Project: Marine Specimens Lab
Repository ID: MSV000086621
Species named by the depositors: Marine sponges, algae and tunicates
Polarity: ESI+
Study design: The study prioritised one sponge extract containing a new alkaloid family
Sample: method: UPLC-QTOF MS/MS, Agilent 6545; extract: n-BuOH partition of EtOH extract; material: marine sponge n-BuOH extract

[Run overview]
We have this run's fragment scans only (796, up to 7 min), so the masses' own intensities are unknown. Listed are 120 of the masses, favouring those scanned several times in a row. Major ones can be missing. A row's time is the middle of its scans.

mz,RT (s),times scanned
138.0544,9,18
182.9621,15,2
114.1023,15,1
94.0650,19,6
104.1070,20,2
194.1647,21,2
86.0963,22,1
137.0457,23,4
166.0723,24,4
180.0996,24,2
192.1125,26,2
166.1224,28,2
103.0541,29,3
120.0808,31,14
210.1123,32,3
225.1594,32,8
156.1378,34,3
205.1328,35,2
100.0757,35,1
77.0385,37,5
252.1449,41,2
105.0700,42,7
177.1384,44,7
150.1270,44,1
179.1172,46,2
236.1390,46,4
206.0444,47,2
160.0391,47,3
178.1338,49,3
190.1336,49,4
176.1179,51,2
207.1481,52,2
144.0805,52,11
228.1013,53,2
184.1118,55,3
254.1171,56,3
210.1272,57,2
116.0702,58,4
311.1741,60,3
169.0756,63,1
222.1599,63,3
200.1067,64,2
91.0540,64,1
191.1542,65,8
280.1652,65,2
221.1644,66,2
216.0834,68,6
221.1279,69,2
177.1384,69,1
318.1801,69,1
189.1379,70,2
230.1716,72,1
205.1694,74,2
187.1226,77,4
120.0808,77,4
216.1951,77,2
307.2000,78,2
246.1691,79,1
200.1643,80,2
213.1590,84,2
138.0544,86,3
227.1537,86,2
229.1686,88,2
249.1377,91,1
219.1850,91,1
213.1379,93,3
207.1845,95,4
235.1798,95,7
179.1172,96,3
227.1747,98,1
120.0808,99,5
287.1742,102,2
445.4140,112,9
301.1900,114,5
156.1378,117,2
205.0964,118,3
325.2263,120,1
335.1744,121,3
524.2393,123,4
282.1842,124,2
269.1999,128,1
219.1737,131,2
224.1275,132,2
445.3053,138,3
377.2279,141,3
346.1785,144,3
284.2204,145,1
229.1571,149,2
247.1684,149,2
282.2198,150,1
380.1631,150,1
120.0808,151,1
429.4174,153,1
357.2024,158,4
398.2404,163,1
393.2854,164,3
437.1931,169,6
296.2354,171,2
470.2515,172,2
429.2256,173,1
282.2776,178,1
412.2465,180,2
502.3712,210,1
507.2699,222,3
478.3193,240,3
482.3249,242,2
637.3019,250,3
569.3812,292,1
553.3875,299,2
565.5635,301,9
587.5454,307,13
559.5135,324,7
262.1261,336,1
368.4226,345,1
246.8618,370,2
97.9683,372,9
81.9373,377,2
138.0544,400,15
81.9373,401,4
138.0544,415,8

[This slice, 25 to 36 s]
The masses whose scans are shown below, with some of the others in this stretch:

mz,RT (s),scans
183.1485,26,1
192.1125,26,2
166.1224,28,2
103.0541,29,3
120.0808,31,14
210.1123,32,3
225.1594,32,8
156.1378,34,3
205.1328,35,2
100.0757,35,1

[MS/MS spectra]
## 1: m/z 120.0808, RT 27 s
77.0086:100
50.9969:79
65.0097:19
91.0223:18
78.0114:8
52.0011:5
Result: Composition C8H10N+; not identified further. A better scan would help confirm this. Some main peaks are unassigned, so the spectrum may be mixed.

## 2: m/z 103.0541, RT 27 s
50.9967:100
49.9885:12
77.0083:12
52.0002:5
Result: Tentative composition C8H7+. A better scan would help confirm this. Some main peaks are unassigned, so the spectrum may be mixed.

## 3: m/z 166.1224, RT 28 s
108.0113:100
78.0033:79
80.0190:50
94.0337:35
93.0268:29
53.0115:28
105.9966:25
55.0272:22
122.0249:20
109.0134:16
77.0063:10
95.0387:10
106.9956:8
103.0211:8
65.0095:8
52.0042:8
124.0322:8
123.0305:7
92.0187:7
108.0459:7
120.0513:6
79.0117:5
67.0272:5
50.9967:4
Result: Tentative composition C10H16NO+. This ion alone may not settle the call. Some main peaks are unassigned, so the spectrum may be mixed.

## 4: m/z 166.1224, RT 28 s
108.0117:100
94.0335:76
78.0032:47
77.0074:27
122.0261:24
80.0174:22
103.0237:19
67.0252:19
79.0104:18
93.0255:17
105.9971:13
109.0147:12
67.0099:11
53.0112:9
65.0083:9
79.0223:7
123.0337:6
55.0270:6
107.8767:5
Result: Tentative composition C10H16NO+. This ion alone may not settle the call. Some main peaks are unassigned, so the spectrum may be mixed.

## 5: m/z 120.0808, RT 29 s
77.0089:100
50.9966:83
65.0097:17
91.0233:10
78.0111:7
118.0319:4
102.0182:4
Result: Composition C8H10N+; not identified further. A better scan would help confirm this. Some main peaks are unassigned, so the spectrum may be mixed.

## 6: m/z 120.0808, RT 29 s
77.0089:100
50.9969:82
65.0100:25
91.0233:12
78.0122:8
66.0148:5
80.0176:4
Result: Composition C8H10N+; not identified further. A better scan would help confirm this. Some main peaks are unassigned, so the spectrum may be mixed.

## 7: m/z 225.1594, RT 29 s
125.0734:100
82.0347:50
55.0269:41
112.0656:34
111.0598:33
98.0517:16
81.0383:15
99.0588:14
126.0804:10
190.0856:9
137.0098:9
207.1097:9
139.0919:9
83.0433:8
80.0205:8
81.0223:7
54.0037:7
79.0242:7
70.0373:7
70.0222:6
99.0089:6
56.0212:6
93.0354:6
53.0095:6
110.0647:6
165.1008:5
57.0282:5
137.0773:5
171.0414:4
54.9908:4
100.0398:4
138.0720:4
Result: Tentative composition C12H21N2O2+. Some main peaks are unassigned, so the spectrum may be mixed.

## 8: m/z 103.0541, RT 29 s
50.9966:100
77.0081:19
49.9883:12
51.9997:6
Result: Tentative composition C8H7+. A better scan would help confirm this. Some main peaks are unassigned, so the spectrum may be mixed.

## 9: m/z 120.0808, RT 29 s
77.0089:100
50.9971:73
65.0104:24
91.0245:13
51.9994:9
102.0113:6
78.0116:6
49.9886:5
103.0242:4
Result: Composition C8H10N+; not identified further. A better scan would help confirm this. Some main peaks are unassigned, so the spectrum may be mixed.

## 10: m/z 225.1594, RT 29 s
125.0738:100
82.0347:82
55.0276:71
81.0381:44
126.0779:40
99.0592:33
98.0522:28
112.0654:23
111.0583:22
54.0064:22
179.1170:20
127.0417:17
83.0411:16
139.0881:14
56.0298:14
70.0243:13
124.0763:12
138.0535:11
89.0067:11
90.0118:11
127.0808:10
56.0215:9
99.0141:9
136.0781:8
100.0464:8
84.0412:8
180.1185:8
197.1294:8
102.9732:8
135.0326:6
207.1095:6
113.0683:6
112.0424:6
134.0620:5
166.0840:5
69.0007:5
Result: Tentative composition C12H21N2O2+. Some main peaks are unassigned, so the spectrum may be mixed.

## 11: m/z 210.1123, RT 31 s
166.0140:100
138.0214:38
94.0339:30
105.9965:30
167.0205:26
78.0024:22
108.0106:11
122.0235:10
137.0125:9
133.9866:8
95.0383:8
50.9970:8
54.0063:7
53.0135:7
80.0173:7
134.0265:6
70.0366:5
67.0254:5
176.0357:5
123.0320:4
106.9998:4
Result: Tentative composition C11H16NO3+. A better scan would help confirm this. Some main peaks are unassigned, so the spectrum may be mixed.

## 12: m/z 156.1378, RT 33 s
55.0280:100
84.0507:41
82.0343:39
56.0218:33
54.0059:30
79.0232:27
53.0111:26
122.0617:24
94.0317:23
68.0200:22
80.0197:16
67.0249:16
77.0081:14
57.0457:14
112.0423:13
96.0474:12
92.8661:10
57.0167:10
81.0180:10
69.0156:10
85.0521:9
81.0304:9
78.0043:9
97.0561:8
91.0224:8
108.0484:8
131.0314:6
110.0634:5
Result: Tentative composition C9H18NO+. Some main peaks are unassigned, so the spectrum may be mixed.

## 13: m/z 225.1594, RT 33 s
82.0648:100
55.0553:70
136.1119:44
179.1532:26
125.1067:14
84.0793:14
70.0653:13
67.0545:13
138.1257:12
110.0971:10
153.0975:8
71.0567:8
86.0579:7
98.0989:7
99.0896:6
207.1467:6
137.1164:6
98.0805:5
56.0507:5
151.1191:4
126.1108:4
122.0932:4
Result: Tentative composition C12H21N2O2+.
Peak assignments: 55.0553: C4H7+ (loss of C8H14N2O2) | 56.0507: C3H6N+ (loss of C9H15NO2) | 67.0545: C5H7+ (loss of C7H14N2O2) | 70.0653: C4H8N+ (loss of C8H13NO2) | 82.0648: C5H8N+ (loss of C7H13NO2) | 84.0793: C5H10N+ (loss of C7H11NO2) | 110.0971: C7H12N+ (loss of C5H9NO2) | 125.1067: C7H13N2+ (loss of C5H8O2) | 136.1119: C9H14N+ (loss of C3H7NO2) | 179.1532: C11H19N2+ (loss of CH2O2)

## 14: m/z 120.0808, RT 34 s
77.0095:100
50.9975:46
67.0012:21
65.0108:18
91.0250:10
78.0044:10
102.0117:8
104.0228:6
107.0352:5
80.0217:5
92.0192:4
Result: Composition C8H10N+; not identified further. A better scan would help confirm this. Some main peaks are unassigned, so the spectrum may be mixed.

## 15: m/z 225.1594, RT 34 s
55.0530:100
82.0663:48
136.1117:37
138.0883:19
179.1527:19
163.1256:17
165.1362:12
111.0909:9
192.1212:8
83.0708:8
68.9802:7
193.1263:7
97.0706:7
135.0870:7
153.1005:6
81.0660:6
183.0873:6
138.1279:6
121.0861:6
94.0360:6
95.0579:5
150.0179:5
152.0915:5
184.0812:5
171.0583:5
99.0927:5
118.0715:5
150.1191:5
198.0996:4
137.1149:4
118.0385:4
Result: Tentative composition C12H21N2O2+.
Peak assignments: 55.0530: C4H7+ (loss of C8H14N2O2) | 82.0663: C5H8N+ (loss of C7H13NO2) | 99.0927: C5H11N2+ (loss of C7H10O2) | 111.0909: C6H11N2+ (loss of C6H10O2) | 136.1117: C9H14N+ (loss of C3H7NO2) | 138.1279: C9H16N+ (loss of C3H5NO2) | 179.1527: C11H19N2+ (loss of CH2O2)

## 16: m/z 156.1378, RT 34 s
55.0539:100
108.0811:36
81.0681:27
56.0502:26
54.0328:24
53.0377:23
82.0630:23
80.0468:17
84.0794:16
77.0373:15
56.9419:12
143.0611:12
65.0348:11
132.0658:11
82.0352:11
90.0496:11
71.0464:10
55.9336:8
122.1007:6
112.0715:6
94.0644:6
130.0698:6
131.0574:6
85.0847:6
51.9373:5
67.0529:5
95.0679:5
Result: C9H18NO+; most likely C9H17NO as [M+H]+. No structure assigned.
Peak assignments: 53.0377: C4H5+ (loss of C5H13NO) | 54.0328: C3H4N+ (loss of C6H14O) | 55.0539: C4H7+ (loss of C5H11NO) | 56.0502: C3H6N+ (loss of C6H12O) | 67.0529: C5H7+ (loss of C4H11NO) | 77.0373: C6H5+ | 84.0794: C5H10N+ (loss of C4H8O) | 94.0644: C6H8N+ | 108.0811: C7H10N+

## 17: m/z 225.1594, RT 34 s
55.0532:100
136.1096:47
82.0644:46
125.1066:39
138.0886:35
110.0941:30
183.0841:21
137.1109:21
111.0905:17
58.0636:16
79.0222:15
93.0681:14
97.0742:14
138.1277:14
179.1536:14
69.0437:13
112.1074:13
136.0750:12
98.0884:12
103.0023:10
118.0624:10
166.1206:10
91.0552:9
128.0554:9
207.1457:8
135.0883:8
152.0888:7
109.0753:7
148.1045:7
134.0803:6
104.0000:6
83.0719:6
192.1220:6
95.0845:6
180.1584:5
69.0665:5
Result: Tentative composition C12H21N2O2+.
Peak assignments: 55.0532: C4H7+ (loss of C8H14N2O2) | 58.0636: C3H8N+ (loss of C9H13NO2) | 69.0437: C3H5N2+ (loss of C9H16O2) | 82.0644: C5H8N+ (loss of C7H13NO2) | 91.0552: C7H7+ (loss of C5H14N2O2) | 95.0845: C7H11+ (loss of C5H10N2O2) | 109.0753: C6H9N2+ (loss of C6H12O2) | 111.0905: C6H11N2+ (loss of C6H10O2) | 125.1066: C7H13N2+ (loss of C5H8O2) | 136.0750: C8H10NO+ (loss of C4H11NO) | 138.1277: C9H16N+ (loss of C3H5NO2) | 179.1536: C11H19N2+ (loss of CH2O2)

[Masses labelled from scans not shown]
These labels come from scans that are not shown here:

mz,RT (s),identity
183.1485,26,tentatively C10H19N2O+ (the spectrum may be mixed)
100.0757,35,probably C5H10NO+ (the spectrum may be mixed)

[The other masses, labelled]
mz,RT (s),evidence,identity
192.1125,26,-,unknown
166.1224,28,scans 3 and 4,tentatively C10H16NO+ (the spectrum may be mixed)
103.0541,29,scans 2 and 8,tentatively C8H7+ (the spectrum may be mixed)
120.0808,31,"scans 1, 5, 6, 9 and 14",probably C8H10N+ (the spectrum may be mixed)
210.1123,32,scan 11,tentatively C11H16NO3+ (the spectrum may be mixed)
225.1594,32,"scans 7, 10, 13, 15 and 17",tentatively C12H21N2O2+ (the spectrum may be mixed)
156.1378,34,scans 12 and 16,probably C9H17NO [M+H]+
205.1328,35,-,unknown